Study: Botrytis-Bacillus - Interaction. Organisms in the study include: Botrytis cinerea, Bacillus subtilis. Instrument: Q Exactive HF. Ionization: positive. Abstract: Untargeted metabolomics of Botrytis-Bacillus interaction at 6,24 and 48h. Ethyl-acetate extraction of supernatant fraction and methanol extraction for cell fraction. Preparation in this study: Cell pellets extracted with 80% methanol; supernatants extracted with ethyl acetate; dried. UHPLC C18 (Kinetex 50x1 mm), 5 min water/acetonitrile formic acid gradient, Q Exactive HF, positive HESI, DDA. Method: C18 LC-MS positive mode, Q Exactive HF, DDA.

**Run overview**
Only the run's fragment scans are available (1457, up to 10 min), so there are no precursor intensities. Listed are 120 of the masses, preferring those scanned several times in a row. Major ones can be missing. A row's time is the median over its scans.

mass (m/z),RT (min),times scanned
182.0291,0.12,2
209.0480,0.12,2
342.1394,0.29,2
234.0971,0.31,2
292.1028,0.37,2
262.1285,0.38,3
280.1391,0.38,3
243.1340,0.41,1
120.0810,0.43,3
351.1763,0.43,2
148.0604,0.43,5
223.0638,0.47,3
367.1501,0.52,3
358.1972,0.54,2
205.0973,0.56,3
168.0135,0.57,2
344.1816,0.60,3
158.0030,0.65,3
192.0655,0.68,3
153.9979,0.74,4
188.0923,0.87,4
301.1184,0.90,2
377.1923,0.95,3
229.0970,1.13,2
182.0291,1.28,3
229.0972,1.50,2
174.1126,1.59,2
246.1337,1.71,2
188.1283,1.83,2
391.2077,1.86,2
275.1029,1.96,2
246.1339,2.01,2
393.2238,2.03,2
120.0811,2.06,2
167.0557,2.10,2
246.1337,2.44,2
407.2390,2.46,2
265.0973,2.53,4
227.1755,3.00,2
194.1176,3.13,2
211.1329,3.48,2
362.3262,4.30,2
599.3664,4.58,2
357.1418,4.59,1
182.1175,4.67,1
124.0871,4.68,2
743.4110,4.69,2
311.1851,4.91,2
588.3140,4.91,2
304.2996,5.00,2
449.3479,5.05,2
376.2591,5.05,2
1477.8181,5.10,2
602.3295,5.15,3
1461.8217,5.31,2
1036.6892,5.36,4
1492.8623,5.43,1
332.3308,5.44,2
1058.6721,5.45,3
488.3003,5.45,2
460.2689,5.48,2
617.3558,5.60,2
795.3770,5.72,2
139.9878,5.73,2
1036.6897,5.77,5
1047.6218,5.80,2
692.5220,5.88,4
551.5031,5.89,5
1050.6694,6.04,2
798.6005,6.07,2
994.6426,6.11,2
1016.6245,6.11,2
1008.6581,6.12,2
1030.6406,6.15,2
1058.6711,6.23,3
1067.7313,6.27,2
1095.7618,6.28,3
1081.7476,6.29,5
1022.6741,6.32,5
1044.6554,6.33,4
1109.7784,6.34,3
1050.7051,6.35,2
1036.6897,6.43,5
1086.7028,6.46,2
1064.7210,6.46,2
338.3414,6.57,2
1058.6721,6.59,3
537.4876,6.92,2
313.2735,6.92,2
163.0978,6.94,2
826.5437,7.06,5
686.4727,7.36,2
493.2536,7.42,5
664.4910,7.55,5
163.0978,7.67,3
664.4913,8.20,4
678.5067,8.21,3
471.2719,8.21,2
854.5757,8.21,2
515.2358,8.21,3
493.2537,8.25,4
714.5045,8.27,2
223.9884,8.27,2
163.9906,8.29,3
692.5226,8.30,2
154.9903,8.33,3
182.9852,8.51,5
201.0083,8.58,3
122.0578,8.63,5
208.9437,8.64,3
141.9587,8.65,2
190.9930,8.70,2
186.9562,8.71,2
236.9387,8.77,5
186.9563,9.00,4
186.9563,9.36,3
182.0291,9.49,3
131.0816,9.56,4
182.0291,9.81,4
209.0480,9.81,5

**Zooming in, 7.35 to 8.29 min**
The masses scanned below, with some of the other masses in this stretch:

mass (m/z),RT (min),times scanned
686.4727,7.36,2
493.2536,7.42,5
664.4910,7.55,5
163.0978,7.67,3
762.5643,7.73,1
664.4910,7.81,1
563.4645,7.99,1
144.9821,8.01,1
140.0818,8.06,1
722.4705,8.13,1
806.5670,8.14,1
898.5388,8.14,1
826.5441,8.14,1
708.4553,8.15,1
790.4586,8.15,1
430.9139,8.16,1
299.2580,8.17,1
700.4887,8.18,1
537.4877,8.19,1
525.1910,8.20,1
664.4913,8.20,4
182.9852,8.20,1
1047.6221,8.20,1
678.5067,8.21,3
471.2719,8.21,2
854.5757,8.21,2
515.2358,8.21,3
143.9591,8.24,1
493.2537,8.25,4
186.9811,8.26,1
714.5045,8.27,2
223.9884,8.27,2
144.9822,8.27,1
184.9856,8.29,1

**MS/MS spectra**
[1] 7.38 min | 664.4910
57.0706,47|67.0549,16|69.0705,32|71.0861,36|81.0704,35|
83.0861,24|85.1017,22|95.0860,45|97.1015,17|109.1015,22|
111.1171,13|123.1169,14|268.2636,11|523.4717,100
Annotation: [M+H]+ of PE 30:0, C35H70NO8P (rule-based lipid annotation).
Annotated peaks:
- m/z 57.0706 C4H9+
- m/z 67.0549 C5H7+
- m/z 69.0705 C5H9+
- m/z 71.0861 C5H11+
- m/z 81.0704 C6H9+
- m/z 83.0861 C6H11+
- m/z 85.1017 C6H13+
- m/z 95.0860 C7H11+
- m/z 97.1015 C7H13+
- m/z 109.1015 C8H13+
- m/z 111.1171 C8H15+
- m/z 123.1169 C9H15+
- m/z 268.2636 C17H34NO+
- m/z 523.4717 C33H63O4+ loss of C2H8NO4P

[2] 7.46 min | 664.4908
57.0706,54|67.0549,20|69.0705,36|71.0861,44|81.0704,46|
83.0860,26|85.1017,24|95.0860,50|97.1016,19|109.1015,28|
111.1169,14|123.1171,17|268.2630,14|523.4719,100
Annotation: PE 30:0, C35H70NO8P, [M+H]+; phosphatidylethanolamine by its class-specific fragments.
Annotated peaks:
- m/z 57.0706 C4H9+
- m/z 67.0549 C5H7+
- m/z 69.0705 C5H9+
- m/z 71.0861 C5H11+
- m/z 81.0704 C6H9+
- m/z 83.0860 C6H11+
- m/z 85.1017 C6H13+
- m/z 95.0860 C7H11+
- m/z 97.1016 C7H13+
- m/z 109.1015 C8H13+
- m/z 111.1169 C8H15+
- m/z 123.1171 C9H15+
- m/z 268.2630 C17H34NO+
- m/z 523.4719 C33H63O4+ loss of C2H8NO4P

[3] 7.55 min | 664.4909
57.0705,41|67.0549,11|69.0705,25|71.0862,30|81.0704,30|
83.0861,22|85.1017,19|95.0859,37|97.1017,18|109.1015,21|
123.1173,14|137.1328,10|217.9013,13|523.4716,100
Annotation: [M+H]+ of PE 30:0, C35H70NO8P (rule-based lipid annotation).
Annotated peaks:
- m/z 57.0705 C4H9+
- m/z 67.0549 C5H7+
- m/z 69.0705 C5H9+
- m/z 71.0862 C5H11+
- m/z 81.0704 C6H9+
- m/z 83.0861 C6H11+
- m/z 85.1017 C6H13+
- m/z 95.0859 C7H11+
- m/z 97.1017 C7H13+
- m/z 109.1015 C8H13+
- m/z 123.1173 C9H15+
- m/z 137.1328 C10H17+
- m/z 523.4716 C33H63O4+ loss of C2H8NO4P

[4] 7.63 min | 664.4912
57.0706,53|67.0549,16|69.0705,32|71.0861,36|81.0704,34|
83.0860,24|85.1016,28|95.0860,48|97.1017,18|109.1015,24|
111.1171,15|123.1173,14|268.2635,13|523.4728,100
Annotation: [M+H]+ of PE 30:0, C35H70NO8P (rule-based lipid annotation). Only the total of carbons and double bonds is known.
Annotated peaks:
- m/z 57.0706 C4H9+
- m/z 67.0549 C5H7+
- m/z 69.0705 C5H9+
- m/z 71.0861 C5H11+
- m/z 81.0704 C6H9+
- m/z 83.0860 C6H11+
- m/z 85.1016 C6H13+
- m/z 95.0860 C7H11+
- m/z 97.1017 C7H13+
- m/z 109.1015 C8H13+
- m/z 111.1171 C8H15+
- m/z 123.1173 C9H15+
- m/z 268.2635 C17H34NO+
- m/z 523.4728 C33H63O4+ loss of C2H8NO4P

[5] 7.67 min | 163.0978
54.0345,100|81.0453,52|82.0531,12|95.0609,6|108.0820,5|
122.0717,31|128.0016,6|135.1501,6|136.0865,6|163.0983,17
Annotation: Composition C8H11N4+; not identified further.
Annotated peaks:
- m/z 54.0345 C3H4N+ loss of C5H7N3
- m/z 81.0453 C4H5N2+ loss of C4H6N2
- m/z 95.0609 C5H7N2+ loss of C3H4N2
- m/z 122.0717 C6H8N3+ loss of C2H3N
- m/z 136.0865 C7H10N3+ loss of HCN
- m/z 163.0983 C8H11N4+ precursor

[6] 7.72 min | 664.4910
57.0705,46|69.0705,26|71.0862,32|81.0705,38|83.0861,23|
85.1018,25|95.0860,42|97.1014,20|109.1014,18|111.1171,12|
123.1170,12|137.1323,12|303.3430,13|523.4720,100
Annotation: Lipid: PE 30:0 (C35H70NO8P, [M+H]+). Only the total of carbons and double bonds is known.
Annotated peaks:
- m/z 57.0705 C4H9+
- m/z 69.0705 C5H9+
- m/z 71.0862 C5H11+
- m/z 81.0705 C6H9+
- m/z 83.0861 C6H11+
- m/z 85.1018 C6H13+
- m/z 95.0860 C7H11+
- m/z 97.1014 C7H13+
- m/z 109.1014 C8H13+
- m/z 111.1171 C8H15+
- m/z 123.1170 C9H15+
- m/z 137.1323 C10H17+
- m/z 523.4720 C33H63O4+ loss of C2H8NO4P

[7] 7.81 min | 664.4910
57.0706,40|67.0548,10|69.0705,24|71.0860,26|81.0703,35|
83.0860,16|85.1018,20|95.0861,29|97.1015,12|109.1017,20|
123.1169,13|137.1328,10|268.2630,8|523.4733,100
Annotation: PE 30:0, C35H70NO8P, [M+H]+; phosphatidylethanolamine by its class-specific fragments.
Annotated peaks:
- m/z 57.0706 C4H9+
- m/z 67.0548 C5H7+
- m/z 69.0705 C5H9+
- m/z 71.0860 C5H11+
- m/z 81.0703 C6H9+
- m/z 83.0860 C6H11+
- m/z 85.1018 C6H13+
- m/z 95.0861 C7H11+
- m/z 97.1015 C7H13+
- m/z 109.1017 C8H13+
- m/z 123.1169 C9H15+
- m/z 137.1328 C10H17+
- m/z 268.2630 C17H34NO+
- m/z 523.4733 C33H63O4+ loss of C2H8NO4P

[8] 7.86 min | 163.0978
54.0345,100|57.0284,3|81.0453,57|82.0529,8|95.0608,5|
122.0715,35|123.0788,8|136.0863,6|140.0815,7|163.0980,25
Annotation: Composition C8H11N4+; not identified further.
Annotated peaks:
- m/z 54.0345 C3H4N+ loss of C5H7N3
- m/z 81.0453 C4H5N2+ loss of C4H6N2
- m/z 95.0608 C5H7N2+ loss of C3H4N2
- m/z 122.0715 C6H8N3+ loss of C2H3N
- m/z 136.0863 C7H10N3+ loss of HCN
- m/z 163.0980 C8H11N4+ precursor

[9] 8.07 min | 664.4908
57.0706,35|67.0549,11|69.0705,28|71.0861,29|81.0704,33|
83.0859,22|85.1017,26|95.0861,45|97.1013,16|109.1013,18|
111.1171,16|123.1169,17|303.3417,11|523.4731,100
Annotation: [M+H]+ of PE 30:0, C35H70NO8P (rule-based lipid annotation). Sum composition; the individual chains are not resolved.
Annotated peaks:
- m/z 57.0706 C4H9+
- m/z 67.0549 C5H7+
- m/z 69.0705 C5H9+
- m/z 71.0861 C5H11+
- m/z 81.0704 C6H9+
- m/z 83.0859 C6H11+
- m/z 85.1017 C6H13+
- m/z 95.0861 C7H11+
- m/z 97.1013 C7H13+
- m/z 109.1013 C8H13+
- m/z 111.1171 C8H15+
- m/z 123.1169 C9H15+
- m/z 523.4731 C33H63O4+ loss of C2H8NO4P

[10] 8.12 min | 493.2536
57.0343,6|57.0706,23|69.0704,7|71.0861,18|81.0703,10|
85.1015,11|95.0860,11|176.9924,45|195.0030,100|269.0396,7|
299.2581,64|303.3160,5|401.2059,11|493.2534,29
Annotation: [M+Na]+ of LPG 15:0, C21H43O9P.
Annotated peaks:
- m/z 57.0343 C3H5O+
- m/z 57.0706 C4H9+
- m/z 69.0704 C5H9+
- m/z 71.0861 C5H11+
- m/z 81.0703 C6H9+
- m/z 85.1015 C6H13+
- m/z 95.0860 C7H11+
- m/z 176.9924 C3H7NaO5P+
- m/z 195.0030 C3H9NaO6P+
- m/z 269.0396 C6H15NaO8P+
- m/z 299.2581 C18H35O3+ loss of C3H8NaO6P
- m/z 401.2059 C18H35NaO6P+ loss of C3H8O3
- m/z 493.2534 C21H43NaO9P+ precursor

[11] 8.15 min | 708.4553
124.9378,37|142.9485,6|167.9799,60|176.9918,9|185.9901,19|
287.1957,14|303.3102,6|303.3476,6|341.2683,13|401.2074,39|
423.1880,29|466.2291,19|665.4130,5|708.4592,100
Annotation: Appears at about the same time as scan 9, and together they fit one molecule, C35H70NO8P, as [M+H]+ there and [M+2Na-H]+ here. Without that clue: No confident match or formula.

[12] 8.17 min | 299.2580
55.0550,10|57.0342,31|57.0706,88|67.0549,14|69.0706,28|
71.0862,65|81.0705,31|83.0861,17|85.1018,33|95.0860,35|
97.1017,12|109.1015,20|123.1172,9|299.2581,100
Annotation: Composition C18H35O3+; not identified further. Likely class: Glycerolipids.
Annotated peaks:
- m/z 55.0550 C4H7+
- m/z 57.0342 C3H5O+
- m/z 57.0706 C4H9+
- m/z 67.0549 C5H7+
- m/z 69.0706 C5H9+
- m/z 71.0862 C5H11+
- m/z 81.0705 C6H9+
- m/z 83.0861 C6H11+
- m/z 85.1018 C6H13+
- m/z 95.0860 C7H11+
- m/z 97.1017 C7H13+
- m/z 109.1015 C8H13+ loss of C10H22O3
- m/z 123.1172 C9H15+ loss of C9H20O3
- m/z 299.2581 C18H35O3+ precursor

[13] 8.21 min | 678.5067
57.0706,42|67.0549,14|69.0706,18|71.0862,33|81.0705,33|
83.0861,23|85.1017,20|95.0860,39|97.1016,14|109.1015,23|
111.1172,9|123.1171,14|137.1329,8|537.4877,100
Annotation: Fragments are those of a phosphatidylethanolamine. Mass fits PE 31:0, C36H72NO8P, as [M+H]+.
Annotated peaks:
- m/z 57.0706 C4H9+
- m/z 67.0549 C5H7+
- m/z 69.0706 C5H9+
- m/z 71.0862 C5H11+
- m/z 81.0705 C6H9+
- m/z 83.0861 C6H11+
- m/z 85.1017 C6H13+
- m/z 95.0860 C7H11+
- m/z 97.1016 C7H13+
- m/z 109.1015 C8H13+
- m/z 111.1172 C8H15+
- m/z 123.1171 C9H15+
- m/z 137.1329 C10H17+
- m/z 537.4877 C34H65O4+ loss of C2H8NO4P

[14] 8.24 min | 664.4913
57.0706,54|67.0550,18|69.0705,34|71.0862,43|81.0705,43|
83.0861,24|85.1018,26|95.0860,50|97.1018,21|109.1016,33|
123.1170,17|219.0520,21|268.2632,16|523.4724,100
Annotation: Fragments are those of a phosphatidylethanolamine. Mass fits PE 30:0, C35H70NO8P, as [M+H]+. Only the total of carbons and double bonds is known.
Annotated peaks:
- m/z 57.0706 C4H9+
- m/z 67.0550 C5H7+
- m/z 69.0705 C5H9+
- m/z 71.0862 C5H11+
- m/z 81.0705 C6H9+
- m/z 83.0861 C6H11+
- m/z 85.1018 C6H13+
- m/z 95.0860 C7H11+
- m/z 97.1018 C7H13+
- m/z 109.1016 C8H13+
- m/z 123.1170 C9H15+
- m/z 268.2632 C17H34NO+
- m/z 523.4724 C33H63O4+ loss of C2H8NO4P

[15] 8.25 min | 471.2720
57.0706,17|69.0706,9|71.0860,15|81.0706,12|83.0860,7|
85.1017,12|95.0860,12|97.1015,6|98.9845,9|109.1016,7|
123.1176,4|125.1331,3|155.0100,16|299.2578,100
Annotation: Comes out with scan 10, and the two masses fit one molecule, C21H43O9P, as [M+Na]+ there and [M+H]+ here. [M+H]+ of LPG 15:0, C21H43O9P.
Annotated peaks:
- m/z 57.0706 C4H9+
- m/z 69.0706 C5H9+
- m/z 71.0860 C5H11+
- m/z 81.0706 C6H9+
- m/z 83.0860 C6H11+
- m/z 85.1017 C6H13+
- m/z 95.0860 C7H11+
- m/z 97.1015 C7H13+
- m/z 98.9845 H4O4P+
- m/z 109.1016 C8H13+
- m/z 155.0100 C3H8O5P+
- m/z 299.2578 C18H35O3+ loss of C3H9O6P

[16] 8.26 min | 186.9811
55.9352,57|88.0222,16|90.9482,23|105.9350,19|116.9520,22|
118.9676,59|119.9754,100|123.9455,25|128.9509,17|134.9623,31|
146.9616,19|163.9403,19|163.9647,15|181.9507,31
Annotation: Likely inorganic or metal-containing ion.

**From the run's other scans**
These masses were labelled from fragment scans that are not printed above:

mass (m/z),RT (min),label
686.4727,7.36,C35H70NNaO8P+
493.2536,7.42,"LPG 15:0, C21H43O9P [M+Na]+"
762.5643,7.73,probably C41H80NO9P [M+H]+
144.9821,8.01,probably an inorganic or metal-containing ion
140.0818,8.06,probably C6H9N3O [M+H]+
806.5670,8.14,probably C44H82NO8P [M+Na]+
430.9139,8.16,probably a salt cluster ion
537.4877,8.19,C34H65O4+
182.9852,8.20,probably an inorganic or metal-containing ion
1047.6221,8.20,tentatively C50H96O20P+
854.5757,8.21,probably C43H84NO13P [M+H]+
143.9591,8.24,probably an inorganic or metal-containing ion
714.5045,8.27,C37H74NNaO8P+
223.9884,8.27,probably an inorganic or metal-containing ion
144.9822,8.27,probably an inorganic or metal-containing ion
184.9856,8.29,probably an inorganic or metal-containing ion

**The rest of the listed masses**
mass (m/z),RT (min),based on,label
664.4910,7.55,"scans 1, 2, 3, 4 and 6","PE 30:0, C35H70NO8P [M+H]+"
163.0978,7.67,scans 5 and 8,C8H11N4+
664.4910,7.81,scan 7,"PE 30:0, C35H70NO8P [M+H]+"
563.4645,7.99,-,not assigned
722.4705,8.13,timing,probably [M+2Na-H]+ of the molecule that gives 678.5067 (PE 31:0)
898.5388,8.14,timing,probably [M+2Na-H]+ of the molecule that gives 854.5757 (C43H84NO13P)
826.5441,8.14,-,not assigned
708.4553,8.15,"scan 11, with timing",probably [M+2Na-H]+ of the molecule that gives 664.4913 (PE 30:0)
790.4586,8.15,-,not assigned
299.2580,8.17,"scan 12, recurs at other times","C18H35O3+ (perhaps background, or a peak's tail)"
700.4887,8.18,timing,probably [M+Na]+ of the molecule that gives 678.5067 (PE 31:0)
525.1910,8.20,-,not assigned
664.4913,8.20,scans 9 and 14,"PE 30:0, C35H70NO8P [M+H]+"
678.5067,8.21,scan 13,"PE 31:0, C36H72NO8P [M+H]+"
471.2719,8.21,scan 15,"LPG 15:0, C21H43O9P [M+H]+"
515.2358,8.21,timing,probably [M+2Na-H]+ of the molecule that gives 471.2719 (LPG 15:0)
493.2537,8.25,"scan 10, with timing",probably [M+Na]+ of the molecule that gives 471.2719 (LPG 15:0)
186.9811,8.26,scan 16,probably an inorganic or metal-containing ion

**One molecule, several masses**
- At 8.20 min, 2 masses probably come from one molecule, PE 30:0 (C35H70NO8P): 664.4913 [M+H]+ and 708.4553 [M+2Na-H]+.
- At 8.21 min, 3 masses probably come from one molecule, PE 31:0 (C36H72NO8P): 678.5067 [M+H]+, 700.4887 [M+Na]+ and 722.4705 [M+2Na-H]+.
- At 8.21 min, 3 masses probably come from one molecule, LPG 15:0 (C21H43O9P): 471.2719 [M+H]+, 493.2537 [M+Na]+ and 515.2358 [M+2Na-H]+.
- At 8.21 min, 2 masses probably come from one molecule, C43H84NO13P: 854.5757 [M+H]+ and 898.5388 [M+2Na-H]+.